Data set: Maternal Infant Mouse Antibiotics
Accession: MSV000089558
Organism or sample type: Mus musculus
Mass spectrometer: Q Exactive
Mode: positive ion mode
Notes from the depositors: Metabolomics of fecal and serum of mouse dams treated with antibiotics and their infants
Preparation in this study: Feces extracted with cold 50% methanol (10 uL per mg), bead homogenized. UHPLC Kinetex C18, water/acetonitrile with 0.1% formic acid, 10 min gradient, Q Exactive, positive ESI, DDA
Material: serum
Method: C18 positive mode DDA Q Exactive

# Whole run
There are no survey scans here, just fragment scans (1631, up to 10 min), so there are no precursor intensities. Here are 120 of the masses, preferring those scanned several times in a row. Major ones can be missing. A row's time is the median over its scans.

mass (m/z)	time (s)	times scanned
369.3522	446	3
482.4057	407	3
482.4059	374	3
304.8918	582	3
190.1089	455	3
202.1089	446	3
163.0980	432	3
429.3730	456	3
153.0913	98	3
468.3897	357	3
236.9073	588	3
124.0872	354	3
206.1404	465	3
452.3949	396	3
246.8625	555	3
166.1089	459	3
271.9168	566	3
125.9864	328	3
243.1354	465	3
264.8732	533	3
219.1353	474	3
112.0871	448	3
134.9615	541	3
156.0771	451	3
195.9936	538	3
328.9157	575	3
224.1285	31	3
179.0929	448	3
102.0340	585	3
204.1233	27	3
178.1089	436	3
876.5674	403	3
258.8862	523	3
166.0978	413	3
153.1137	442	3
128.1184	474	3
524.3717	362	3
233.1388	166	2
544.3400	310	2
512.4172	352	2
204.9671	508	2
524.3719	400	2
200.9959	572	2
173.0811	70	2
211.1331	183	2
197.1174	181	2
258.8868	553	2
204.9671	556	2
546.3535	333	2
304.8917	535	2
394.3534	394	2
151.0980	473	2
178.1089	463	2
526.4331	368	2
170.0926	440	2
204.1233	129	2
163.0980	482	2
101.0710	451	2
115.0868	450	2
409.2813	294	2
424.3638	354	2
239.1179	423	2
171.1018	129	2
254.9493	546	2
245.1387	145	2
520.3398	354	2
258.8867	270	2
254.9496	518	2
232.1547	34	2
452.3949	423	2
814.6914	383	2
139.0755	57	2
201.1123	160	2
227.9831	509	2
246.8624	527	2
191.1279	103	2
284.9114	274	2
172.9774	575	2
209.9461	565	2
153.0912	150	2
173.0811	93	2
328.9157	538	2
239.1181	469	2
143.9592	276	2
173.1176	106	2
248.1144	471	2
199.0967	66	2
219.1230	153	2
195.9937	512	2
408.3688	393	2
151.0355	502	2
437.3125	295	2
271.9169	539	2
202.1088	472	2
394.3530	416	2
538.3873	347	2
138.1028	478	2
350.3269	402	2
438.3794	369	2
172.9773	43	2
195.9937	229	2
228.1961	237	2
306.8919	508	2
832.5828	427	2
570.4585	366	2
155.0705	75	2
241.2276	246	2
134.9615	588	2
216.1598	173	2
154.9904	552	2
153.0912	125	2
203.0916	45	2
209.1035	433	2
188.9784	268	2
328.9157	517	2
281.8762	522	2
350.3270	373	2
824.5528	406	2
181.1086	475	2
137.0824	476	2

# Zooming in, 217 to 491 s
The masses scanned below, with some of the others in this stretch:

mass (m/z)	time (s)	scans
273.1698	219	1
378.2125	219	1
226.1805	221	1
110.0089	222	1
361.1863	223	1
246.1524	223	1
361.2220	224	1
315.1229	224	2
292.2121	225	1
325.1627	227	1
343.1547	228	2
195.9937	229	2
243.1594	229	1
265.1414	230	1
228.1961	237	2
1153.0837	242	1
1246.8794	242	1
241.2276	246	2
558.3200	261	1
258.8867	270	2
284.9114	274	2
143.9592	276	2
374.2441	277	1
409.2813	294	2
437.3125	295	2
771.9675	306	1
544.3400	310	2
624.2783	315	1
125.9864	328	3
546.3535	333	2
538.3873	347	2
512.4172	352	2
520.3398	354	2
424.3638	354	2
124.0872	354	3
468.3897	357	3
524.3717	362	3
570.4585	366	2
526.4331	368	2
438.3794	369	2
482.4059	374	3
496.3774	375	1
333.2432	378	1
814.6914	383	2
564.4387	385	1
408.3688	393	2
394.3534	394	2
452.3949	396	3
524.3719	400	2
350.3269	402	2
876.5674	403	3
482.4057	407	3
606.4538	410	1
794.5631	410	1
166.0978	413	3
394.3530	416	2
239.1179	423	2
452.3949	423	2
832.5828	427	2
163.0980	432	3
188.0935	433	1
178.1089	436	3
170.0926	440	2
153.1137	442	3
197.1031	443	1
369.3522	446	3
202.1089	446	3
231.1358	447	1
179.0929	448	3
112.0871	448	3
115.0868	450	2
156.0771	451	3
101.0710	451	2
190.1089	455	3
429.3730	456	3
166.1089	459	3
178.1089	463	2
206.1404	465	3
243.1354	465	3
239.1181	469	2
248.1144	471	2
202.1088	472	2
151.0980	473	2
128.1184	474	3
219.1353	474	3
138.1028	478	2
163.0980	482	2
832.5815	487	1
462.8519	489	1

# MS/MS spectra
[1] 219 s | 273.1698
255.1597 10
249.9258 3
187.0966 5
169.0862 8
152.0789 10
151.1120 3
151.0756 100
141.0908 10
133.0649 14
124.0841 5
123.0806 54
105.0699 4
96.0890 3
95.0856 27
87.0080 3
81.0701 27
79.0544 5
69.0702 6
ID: Composition C14H25O5+; not identified further. Estimated probability 0.99.
Annotated peaks:
- 255.1597: C14H23O4+ (loss of H2O)
- 187.0966: C9H15O4+ (loss of C5H10O)
- 169.0862: C9H13O3+
- 141.0908: C8H13O2+
- 133.0649: C9H9O+
- 123.0806: C8H11O+
- 95.0856: C7H11+
- 81.0701: C6H9+
- 79.0544: C6H7+
- 69.0702: C5H9+

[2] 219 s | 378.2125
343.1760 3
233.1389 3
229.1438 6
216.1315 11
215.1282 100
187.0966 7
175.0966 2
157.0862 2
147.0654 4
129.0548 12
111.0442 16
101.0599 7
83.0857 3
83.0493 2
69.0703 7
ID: Ion C17H32NO8+, likely [M+NH4]+ of C17H28O8; structure open. Estimated probability 0.99. Class: Carboxylic acids and derivatives.
Annotated peaks:
- 229.1438: C12H21O4+
- 215.1282: C11H19O4+
- 187.0966: C9H15O4+
- 147.0654: C6H11O4+
- 129.0548: C6H9O3+
- 111.0442: C6H7O2+
- 101.0599: C5H9O2+
- 69.0703: C5H9+

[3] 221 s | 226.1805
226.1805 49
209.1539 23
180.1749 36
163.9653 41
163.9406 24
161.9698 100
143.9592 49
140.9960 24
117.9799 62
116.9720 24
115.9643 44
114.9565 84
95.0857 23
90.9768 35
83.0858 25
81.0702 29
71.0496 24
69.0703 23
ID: Composition C13H24NO2+; not identified further. A better scan would help confirm this. Much of the strong signal is not assigned to this ion.

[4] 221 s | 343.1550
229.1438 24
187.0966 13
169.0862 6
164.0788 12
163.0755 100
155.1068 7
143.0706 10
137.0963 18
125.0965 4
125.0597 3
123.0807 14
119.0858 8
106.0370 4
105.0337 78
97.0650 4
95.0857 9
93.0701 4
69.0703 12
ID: [M+H]+ of C20H22O5; probably Di(propylene glycol) dibenzoate, CC(COCC(C)OC(=O)c1ccccc1)OC(=O)c1ccccc1 or a near isomer. Estimated probability 0.82. Class: Benzene and substituted derivatives.
Annotated peaks:
- 187.0966: C9H15O4+
- 169.0862: C9H13O3+
- 163.0755: C10H11O2+
- 155.1068: C9H15O2+
- 143.0706: C7H11O3+
- 137.0963: C9H13O+
- 123.0807: C8H11O+
- 119.0858: C9H11+
- 105.0337: C7H5O+
- 97.0650: C6H9O+
- 95.0857: C7H11+
- 93.0701: C7H9+
- 69.0703: C5H9+
Chance of each structure for C20H22O5 [M+H]+:
- Di(propylene glycol) dibenzoate, CC(COCC(C)OC(=O)c1ccccc1)OC(=O)c1ccccc1, p=46%
- 2-(2-benzoyloxypropoxy)propyl benzoate, CC(COC(=O)c1ccccc1)OCC(C)OC(=O)c1ccccc1, p=22%
- 3-(3-benzoyloxypropoxy)propyl benzoate, O=C(OCCCOCCCOC(=O)c1ccccc1)c1ccccc1, p=10%
- 2-(1-benzoyloxypropan-2-yloxy)propyl benzoate, CC(COC(=O)c1ccccc1)OC(C)COC(=O)c1ccccc1, p=5%
- 1-(1-benzoyloxypropoxy)propyl benzoate, CCC(OC(=O)c1ccccc1)OC(CC)OC(=O)c1ccccc1, p=5%
- other, p=12%

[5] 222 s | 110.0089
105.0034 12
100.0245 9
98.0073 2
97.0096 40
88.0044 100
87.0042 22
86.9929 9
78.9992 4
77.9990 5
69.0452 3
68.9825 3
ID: Reads as magnesium adduct ion (MgC3H4NO2+). A better scan would help confirm this. Estimated probability 0.94.

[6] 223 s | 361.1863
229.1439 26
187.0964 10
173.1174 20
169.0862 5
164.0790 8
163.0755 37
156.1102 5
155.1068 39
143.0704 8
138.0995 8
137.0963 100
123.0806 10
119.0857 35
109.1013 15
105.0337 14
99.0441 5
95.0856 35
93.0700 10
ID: Best ion formula, uncertain: C17H29O8+. Estimated probability 0.70.
Annotated peaks:
- 229.1439: C12H21O4+
- 187.0964: C9H15O4+
- 173.1174: C9H17O3+
- 169.0862: C9H13O3+
- 163.0755: C10H11O2+
- 155.1068: C9H15O2+
- 143.0704: C7H11O3+
- 137.0963: C9H13O+
- 123.0806: C8H11O+
- 119.0857: C9H11+
- 109.1013: C8H13+
- 105.0337: C7H5O+
- 99.0441: C5H7O2+
- 95.0856: C7H11+
- 93.0700: C7H9+

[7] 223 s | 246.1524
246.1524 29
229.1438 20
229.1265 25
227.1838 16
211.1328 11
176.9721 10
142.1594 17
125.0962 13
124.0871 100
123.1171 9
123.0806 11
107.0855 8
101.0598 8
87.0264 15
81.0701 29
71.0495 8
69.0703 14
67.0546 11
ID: Composition C12H24NO2S+; not identified further. A better scan would help confirm this.

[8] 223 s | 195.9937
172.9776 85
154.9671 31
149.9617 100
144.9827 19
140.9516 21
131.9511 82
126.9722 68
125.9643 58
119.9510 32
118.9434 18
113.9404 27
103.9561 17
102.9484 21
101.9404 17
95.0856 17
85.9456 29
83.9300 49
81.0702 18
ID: Likely inorganic or metal-containing ion. Estimated probability 0.80.

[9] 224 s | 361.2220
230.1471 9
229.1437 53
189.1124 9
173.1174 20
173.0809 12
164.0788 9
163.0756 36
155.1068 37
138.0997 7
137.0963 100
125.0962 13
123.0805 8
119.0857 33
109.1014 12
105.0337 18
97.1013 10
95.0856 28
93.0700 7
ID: Best ion formula, uncertain: C18H33O7+. Another ion of the same compound would help confirm this. Estimated probability 0.55.
Annotated peaks:
- 229.1437: C12H21O4+
- 189.1124: C9H17O4+
- 173.1174: C9H17O3+
- 173.0809: C8H13O4+
- 163.0756: C10H11O2+
- 155.1068: C9H15O2+
- 137.0963: C9H13O+
- 125.0962: C8H13O+
- 123.0805: C8H11O+
- 119.0857: C9H11+
- 109.1014: C8H13+
- 105.0337: C7H5O+
- 97.1013: C7H13+
- 95.0856: C7H11+
- 93.0700: C7H9+

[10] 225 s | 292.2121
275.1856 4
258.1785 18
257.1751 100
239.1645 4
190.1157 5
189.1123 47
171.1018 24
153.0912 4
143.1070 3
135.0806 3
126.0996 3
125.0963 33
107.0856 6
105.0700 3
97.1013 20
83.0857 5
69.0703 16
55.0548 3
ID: Tentatively neopentyl glycol azelate, CC(C)(CO)COC(=O)CCCCCCCC(=O)O (C14H26O5, [M+NH4]+). Estimated probability 0.54. Class: Hydroxy acids and derivatives.
Annotated peaks:
- 275.1856: C14H27O5+ (loss of NH3)
- 257.1751: C14H25O4+ (loss of H2O + NH3)
- 189.1123: C9H17O4+
- 125.0963: C8H13O+
- 107.0856: C8H11+
- 97.1013: C7H13+
- 83.0857: C6H11+
- 69.0703: C5H9+
Chance of each structure for C14H26O5 [M+NH4]+:
- neopentyl glycol azelate, CC(C)(CO)COC(=O)CCCCCCCC(=O)O, p=54%
- 9-(5-hydroxypentoxy)-9-oxononanoic acid, O=C(O)CCCCCCCC(=O)OCCCCCO, p=4%
- other, p=42%

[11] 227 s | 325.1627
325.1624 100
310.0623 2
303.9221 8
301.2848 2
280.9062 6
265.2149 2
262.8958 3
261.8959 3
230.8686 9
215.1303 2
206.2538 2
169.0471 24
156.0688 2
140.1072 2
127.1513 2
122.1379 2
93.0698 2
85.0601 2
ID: Best ion formula, uncertain: C15H26NaO6+. A better scan would help confirm this.

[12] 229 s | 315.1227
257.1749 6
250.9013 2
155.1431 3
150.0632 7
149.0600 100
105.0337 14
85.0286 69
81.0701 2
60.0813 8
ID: Likely Diethylene glycol dibenzoate, O=C(OCCOCCOC(=O)c1ccccc1)c1ccccc1 (C18H18O5, [M+H]+). Estimated probability 0.79.
Annotated peaks:
- 149.0600: C9H9O2+ (piece *CCOC(=O)c1ccccc1)
- 105.0337: C7H5O+ benzoyl
- 85.0286: C4H5O2+
Chance of each structure for C18H18O5 [M+H]+:
- Diethylene glycol dibenzoate, O=C(OCCOCCOC(=O)c1ccccc1)c1ccccc1, p=79%
- other, p=21%

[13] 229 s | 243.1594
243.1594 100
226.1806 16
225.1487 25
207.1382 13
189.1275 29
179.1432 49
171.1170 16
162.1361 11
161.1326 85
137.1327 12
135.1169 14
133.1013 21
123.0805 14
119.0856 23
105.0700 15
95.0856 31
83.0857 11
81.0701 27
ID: Tentatively the lipid FA 13:2;O2 (C13H22O4, [M+H]+). Estimated probability 0.50.
Annotated peaks:
- 243.1594: C13H23O4+ precursor
- 225.1487: C13H21O3+ (loss of H2O)
- 207.1382: C13H19O2+ (loss of 2 H2O)
- 189.1275: C13H17O+ (loss of 3 H2O)
- 179.1432: C12H19O+ (loss of CH2O2 + H2O)
- 171.1170: C13H15+
- 161.1326: C12H17+
- 137.1327: C10H17+
- 135.1169: C10H15+
- 133.1013: C10H13+
- 123.0805: C8H11O+
- 119.0856: C9H11+
- 105.0700: C8H9+
- 95.0856: C7H11+
- 83.0857: C6H11+
- 81.0701: C6H9+

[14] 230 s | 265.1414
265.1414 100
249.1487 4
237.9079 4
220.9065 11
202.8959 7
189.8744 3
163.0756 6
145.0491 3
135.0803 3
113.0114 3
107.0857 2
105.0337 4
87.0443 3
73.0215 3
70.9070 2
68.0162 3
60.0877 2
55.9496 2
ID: Appears at about the same time as scan 13, and together they fit one molecule, C13H22O4, as [M+H]+ there and [M+Na]+ here. The ion is then C13H22NaO4+.

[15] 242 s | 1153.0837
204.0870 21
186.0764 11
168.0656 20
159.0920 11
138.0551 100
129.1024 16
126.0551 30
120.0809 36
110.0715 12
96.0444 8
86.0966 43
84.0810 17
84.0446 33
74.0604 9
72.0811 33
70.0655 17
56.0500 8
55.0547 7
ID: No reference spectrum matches. Formula: undetermined. By mass alone: 168.0656 C8H10NO3+, 159.0920 C10H11N2+, 138.0551 C7H8NO2+, 129.1024 C6H13N2O+, 126.0551 C6H8NO2+, 120.0809 C8H10N+, 110.0715 C5H8N3+, 96.0444 C5H6NO+, 86.0966 C5H12N+, 84.0810 C5H10N+, 84.0446 C4H6NO+, 74.0604 C3H8NO+, 72.0811 C4H10N+, 70.0655 C4H8N+, 56.0500 C3H6N+, 55.0547 C4H7+. Often a marker: 120.0809 (phenylalanine immonium), 86.0966 (leucine or isoleucine immonium), 84.0810 (lysine or pipecolate immonium); isomers are possible.

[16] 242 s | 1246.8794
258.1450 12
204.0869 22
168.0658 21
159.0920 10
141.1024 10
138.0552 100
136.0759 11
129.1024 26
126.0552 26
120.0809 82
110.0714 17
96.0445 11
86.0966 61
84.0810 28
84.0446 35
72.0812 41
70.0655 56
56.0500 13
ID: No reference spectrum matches. Formula: undetermined. By mass alone: 168.0658 C8H10NO3+, 159.0920 C10H11N2+, 141.1024 C7H13N2O+, 138.0552 C7H8NO2+, 136.0759 C8H10NO+, 129.1024 C6H13N2O+, 126.0552 C6H8NO2+, 120.0809 C8H10N+, 110.0714 C5H8N3+, 96.0445 C5H6NO+, 86.0966 C5H12N+, 84.0810 C5H10N+, 84.0446 C4H6NO+, 72.0812 C4H10N+, 70.0655 C4H8N+, 56.0500 C3H6N+. Often a marker: 120.0809 (phenylalanine immonium), 110.0714 (histidine immonium), 86.0966 (leucine or isoleucine immonium); isomers are possible.

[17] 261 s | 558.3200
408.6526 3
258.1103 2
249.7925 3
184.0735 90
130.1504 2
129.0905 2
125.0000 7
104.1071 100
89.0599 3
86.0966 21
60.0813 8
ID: Tentatively the lipid LPC 20:5;O (C28H48NO8P, [M+H]+). Estimated probability 0.67.
Annotated peaks:
- 184.0735: C5H15NO4P+
- 125.0000: C2H6O4P+
- 104.1071: C5H14NO+
- 86.0966: C5H12N+
- 60.0813: C3H10N+

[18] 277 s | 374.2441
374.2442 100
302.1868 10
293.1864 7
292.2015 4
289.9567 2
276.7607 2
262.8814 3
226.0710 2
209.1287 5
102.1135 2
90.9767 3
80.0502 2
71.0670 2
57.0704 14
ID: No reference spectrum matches. Ranked ion formulas (unconfirmed): C21H32N3O3+, score 0.60. If right, neutral C21H31N3O3, [M+H]+. Under C21H32N3O3+: fragments: 302.1868 C17H24N3O2+, 293.1864 C16H25N2O3+, 292.2015 C16H26N3O2+, 209.1287 C11H17N2O2+, 80.0502 C5H6N+, 57.0704 C4H9+.

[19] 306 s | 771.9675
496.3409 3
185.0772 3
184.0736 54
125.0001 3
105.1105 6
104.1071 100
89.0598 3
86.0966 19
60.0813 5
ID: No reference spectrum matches. Formula: undetermined. By mass alone: 104.1071 C5H14NO+, 86.0966 C5H12N+. Often a marker: 104.1071 (choline); isomers are possible.

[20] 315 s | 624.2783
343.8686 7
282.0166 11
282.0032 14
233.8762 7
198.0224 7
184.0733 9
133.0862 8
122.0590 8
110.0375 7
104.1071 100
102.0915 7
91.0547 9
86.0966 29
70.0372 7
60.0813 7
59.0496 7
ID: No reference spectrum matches. Formula: undetermined. By mass alone: 133.0862 C6H13O3+, 104.1071 C5H14NO+, 102.0915 C5H12NO+, 91.0547 C7H7+, 86.0966 C5H12N+, 60.0813 C3H10N+, 59.0496 C3H7O+. Often a marker: 104.1071 (choline); isomers are possible.

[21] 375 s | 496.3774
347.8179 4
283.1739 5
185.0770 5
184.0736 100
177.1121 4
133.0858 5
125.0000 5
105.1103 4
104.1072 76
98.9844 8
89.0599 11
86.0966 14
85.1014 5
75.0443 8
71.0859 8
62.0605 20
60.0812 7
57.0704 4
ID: Likely the lipid LPC O-17:0 (C25H54NO6P, [M+H]+). Estimated probability 0.74.
Annotated peaks:
- 184.0736: C5H15NO4P+
- 125.0000: C2H6O4P+
- 104.1072: C5H14NO+
- 98.9844: H4O4P+
- 86.0966: C5H12N+
- 85.1014: C6H13+
- 75.0443: C3H7O2+
- 71.0859: C5H11+
- 62.0605: C2H8NO+
- 60.0812: C3H10N+

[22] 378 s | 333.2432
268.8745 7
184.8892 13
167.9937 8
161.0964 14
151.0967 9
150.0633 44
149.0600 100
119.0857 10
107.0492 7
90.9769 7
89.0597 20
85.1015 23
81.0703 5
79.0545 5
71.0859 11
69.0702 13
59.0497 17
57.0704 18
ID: Ion C21H33O3+, likely [M+H]+ of C21H32O3; structure open. Estimated probability 0.72.
Annotated peaks:
- 161.0964: C11H13O+
- 149.0600: C9H9O2+
- 119.0857: C9H11+
- 107.0492: C7H7O+
- 85.1015: C6H13+
- 81.0703: C6H9+
- 79.0545: C6H7+
- 71.0859: C5H11+
- 69.0702: C5H9+
- 59.0497: C3H7O+
- 57.0704: C4H9+

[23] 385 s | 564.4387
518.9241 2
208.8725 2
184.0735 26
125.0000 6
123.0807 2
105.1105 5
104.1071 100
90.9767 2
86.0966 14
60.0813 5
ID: Ion C30H63NO6P+, likely [M+H]+ of C30H62NO6P; structure open. Estimated probability 0.94. Class: Glycerophospholipids.
Annotated peaks:
- 184.0735: C5H15NO4P+
- 125.0000: C2H6O4P+
- 104.1071: C5H14NO+
- 86.0966: C5H12N+
- 60.0813: C3H10N+

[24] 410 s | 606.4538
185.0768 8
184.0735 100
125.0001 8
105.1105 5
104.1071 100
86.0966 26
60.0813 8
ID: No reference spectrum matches. Formula: undetermined. By mass alone: 104.1071 C5H14NO+, 86.0966 C5H12N+, 60.0813 C3H10N+. Often a marker: 104.1071 (choline); isomers are possible.

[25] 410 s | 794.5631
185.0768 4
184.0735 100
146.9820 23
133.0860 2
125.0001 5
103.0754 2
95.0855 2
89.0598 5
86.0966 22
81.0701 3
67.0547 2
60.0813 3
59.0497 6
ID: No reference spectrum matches. Formula: undetermined. By mass alone: 86.0966 C5H12N+, 59.0497 C3H7O+.

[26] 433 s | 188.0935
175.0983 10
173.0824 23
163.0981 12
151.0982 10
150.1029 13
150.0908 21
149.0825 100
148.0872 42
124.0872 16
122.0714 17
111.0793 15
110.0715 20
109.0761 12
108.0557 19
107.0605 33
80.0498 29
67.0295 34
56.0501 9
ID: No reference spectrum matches. Ranked ion formulas (unconfirmed): C9H10N5+, score 0.82. Under C9H10N5+: fragments: 149.0825 C7H9N4+, 148.0872 C8H10N3+, 122.0714 C6H8N3+, 110.0715 C5H8N3+, 108.0557 C5H6N3+, 107.0605 C6H7N2+, 80.0498 C5H6N+, 67.0295 C3H3N2+, 56.0501 C3H6N+.

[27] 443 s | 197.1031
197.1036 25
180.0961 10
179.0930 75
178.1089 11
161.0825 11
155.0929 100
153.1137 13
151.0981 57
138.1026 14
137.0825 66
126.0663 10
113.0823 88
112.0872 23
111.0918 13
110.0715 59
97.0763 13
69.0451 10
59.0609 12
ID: Ion C8H13N4O2+, likely [M+H]+ of C8H12N4O2; structure open. Estimated probability 0.87.
Annotated peaks:
- 197.1036: C8H13N4O2+ precursor
- 179.0930: C8H11N4O+ (loss of H2O)
- 161.0825: C8H9N4+ (loss of 2 H2O)
- 155.0929: C6H11N4O+ (loss of C2H2O)
- 153.1137: C7H13N4+ (loss of CO2)
- 151.0981: C7H11N4+ (loss of CH2O2)
- 138.1026: C7H12N3+ (loss of CHNO2)
- 137.0825: C6H9N4+ (loss of C2H4O2)
- 126.0663: C5H8N3O+ (loss of C3H5NO)
- 113.0823: C4H9N4+ (loss of C4H4O2)
- 112.0872: C5H10N3+ (loss of C3H3NO2)
- 111.0918: C6H11N2+ (loss of C2H2N2O2)
- 110.0715: C5H8N3+ (loss of C3H5NO2)
- 97.0763: C5H9N2+
- 69.0451: C3H5N2+
- 59.0609: C2H7N2+

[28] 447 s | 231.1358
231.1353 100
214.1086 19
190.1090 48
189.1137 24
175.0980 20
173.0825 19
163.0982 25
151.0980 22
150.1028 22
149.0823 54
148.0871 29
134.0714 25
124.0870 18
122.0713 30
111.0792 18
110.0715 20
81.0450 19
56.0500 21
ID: Best ion formula, uncertain: C11H15N6+. Estimated probability 0.67.
Annotated peaks:
- 231.1353: C11H15N6+ precursor
- 214.1086: C11H12N5+ (loss of NH3)
- 190.1090: C9H12N5+ (loss of C2H3N)
- 189.1137: C10H13N4+ (loss of CH2N2)
- 175.0980: C9H11N4+ (loss of C2H4N2)
- 173.0825: C9H9N4+ (loss of C2H6N2)
- 163.0982: C8H11N4+ (loss of C3H4N2)
- 151.0980: C7H11N4+ (loss of C4H4N2)
- 150.1028: C8H12N3+ (loss of C3H3N3)
- 149.0823: C7H9N4+ (loss of C4H6N2)
- 148.0871: C8H10N3+ (loss of C3H5N3)
- 134.0714: C7H8N3+ (loss of C4H7N3)
- 124.0870: C6H10N3+
- 122.0713: C6H8N3+
- 110.0715: C5H8N3+
- 81.0450: C4H5N2+
- 56.0500: C3H6N+

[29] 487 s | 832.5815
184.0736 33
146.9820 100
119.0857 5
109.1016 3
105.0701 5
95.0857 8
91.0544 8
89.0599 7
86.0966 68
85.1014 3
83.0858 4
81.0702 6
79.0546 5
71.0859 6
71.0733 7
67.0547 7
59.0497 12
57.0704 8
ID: Tentatively the lipid PC 38:4 (C46H84NO8P, [M+Na]+). Estimated probability 0.67.
Annotated peaks:
- 146.9820: C2H5NaO4P+
- 119.0857: C9H11+
- 105.0701: C8H9+
- 95.0857: C7H11+
- 91.0544: C7H7+
- 86.0966: C5H12N+
- 83.0858: C6H11+
- 81.0702: C6H9+
- 79.0546: C6H7+
- 71.0859: C5H11+
- 67.0547: C5H7+
- 59.0497: C3H7O+
- 57.0704: C4H9+

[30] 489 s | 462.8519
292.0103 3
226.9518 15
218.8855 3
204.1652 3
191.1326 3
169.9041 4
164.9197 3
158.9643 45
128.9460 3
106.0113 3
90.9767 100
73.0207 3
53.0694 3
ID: Reads as salt cluster ion (C4H8O10Cl2Na6K+). Estimated probability 0.87.

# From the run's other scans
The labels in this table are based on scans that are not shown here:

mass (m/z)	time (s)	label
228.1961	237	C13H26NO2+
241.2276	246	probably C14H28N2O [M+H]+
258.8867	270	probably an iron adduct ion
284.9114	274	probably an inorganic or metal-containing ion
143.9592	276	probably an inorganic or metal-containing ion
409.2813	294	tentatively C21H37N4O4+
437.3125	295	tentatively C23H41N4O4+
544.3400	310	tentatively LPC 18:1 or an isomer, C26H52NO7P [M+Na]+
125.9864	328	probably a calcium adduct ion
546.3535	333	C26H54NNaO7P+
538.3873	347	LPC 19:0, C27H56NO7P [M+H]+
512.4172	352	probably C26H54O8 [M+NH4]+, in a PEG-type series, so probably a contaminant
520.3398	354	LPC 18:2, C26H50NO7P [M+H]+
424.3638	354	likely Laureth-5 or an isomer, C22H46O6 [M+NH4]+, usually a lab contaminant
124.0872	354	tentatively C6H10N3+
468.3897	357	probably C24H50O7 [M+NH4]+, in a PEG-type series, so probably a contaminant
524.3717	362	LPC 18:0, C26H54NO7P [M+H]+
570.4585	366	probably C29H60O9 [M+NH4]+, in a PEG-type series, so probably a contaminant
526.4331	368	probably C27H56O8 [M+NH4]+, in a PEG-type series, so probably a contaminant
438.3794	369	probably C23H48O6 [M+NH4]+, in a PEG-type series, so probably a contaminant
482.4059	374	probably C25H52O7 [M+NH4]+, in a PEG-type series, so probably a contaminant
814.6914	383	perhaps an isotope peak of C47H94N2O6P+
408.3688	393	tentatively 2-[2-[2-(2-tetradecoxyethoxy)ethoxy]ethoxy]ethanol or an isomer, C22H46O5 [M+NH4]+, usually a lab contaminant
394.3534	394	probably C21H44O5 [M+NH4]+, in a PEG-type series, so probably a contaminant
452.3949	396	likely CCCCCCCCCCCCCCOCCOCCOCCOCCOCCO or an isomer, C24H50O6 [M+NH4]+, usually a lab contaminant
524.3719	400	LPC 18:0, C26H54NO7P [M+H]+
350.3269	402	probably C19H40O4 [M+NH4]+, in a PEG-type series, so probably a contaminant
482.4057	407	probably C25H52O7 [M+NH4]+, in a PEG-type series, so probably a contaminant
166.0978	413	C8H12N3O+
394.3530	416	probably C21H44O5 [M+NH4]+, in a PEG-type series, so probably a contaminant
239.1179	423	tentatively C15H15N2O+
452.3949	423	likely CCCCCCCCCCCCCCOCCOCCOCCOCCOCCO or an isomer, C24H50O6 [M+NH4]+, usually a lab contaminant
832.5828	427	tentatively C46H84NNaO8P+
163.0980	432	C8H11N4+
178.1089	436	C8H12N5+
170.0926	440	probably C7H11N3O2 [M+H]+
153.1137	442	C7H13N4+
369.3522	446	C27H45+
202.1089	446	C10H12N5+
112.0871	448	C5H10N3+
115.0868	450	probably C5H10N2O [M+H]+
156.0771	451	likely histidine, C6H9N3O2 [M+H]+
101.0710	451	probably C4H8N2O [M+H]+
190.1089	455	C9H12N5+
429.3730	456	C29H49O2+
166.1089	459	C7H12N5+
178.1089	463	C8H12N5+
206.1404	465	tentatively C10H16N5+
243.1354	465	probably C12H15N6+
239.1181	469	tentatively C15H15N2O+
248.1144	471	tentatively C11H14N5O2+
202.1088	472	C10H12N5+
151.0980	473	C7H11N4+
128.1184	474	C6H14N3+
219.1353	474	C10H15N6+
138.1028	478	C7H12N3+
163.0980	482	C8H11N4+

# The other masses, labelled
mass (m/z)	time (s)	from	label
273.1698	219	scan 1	C14H25O5+
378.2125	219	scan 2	probably C17H28O8 [M+NH4]+
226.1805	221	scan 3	probably C13H24NO2+ (the spectrum may be mixed)
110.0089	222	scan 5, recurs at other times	probably a magnesium adduct ion (perhaps background, or a peak's tail)
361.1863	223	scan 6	tentatively C17H29O8+
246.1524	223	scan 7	probably C12H24NO2S+
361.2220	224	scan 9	tentatively C18H33O7+
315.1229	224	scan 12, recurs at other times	likely Diethylene glycol dibenzoate, C18H18O5 [M+H]+, usually a lab contaminant (perhaps background, or a peak's tail)
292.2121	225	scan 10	tentatively neopentyl glycol azelate, C14H26O5 [M+NH4]+, usually a lab contaminant
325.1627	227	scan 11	tentatively C15H26NaO6+
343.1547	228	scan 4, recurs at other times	likely Di(propylene glycol) dibenzoate or an isomer, C20H22O5 [M+H]+, usually a lab contaminant (perhaps background, or a peak's tail)
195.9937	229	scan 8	probably an inorganic or metal-containing ion
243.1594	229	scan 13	tentatively FA 13:2;O2, C13H22O4 [M+H]+
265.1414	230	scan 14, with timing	probably [M+Na]+ of the molecule that gives 243.1594 (tentatively FA 13:2;O2)
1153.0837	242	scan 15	no label
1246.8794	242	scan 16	no label
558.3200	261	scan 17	tentatively LPC 20:5;O, C28H48NO8P [M+H]+
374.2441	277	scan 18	no label
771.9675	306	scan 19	no label
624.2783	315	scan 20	no label
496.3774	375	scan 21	likely LPC O-17:0, C25H54NO6P [M+H]+
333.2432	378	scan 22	probably C21H32O3 [M+H]+
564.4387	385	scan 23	probably C30H62NO6P [M+H]+
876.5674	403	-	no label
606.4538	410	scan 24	no label
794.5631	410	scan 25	no label
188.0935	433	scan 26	no label
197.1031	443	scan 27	probably C8H12N4O2 [M+H]+
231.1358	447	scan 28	tentatively C11H15N6+
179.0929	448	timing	probably [M+H-H2O]+ of the molecule that gives 197.1031 (C8H12N4O2)
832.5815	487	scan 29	tentatively PC 38:4, C46H84NO8P [M+Na]+
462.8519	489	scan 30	probably a salt cluster ion

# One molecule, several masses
- At 229 s, 2 masses probably come from one molecule, tentatively FA 13:2;O2 (C13H22O4): 243.1594 [M+H]+ and 265.1414 [M+Na]+.
- At 443 s, 2 masses probably come from one molecule, C8H12N4O2: 197.1031 [M+H]+ and 179.0929 [M+H-H2O]+.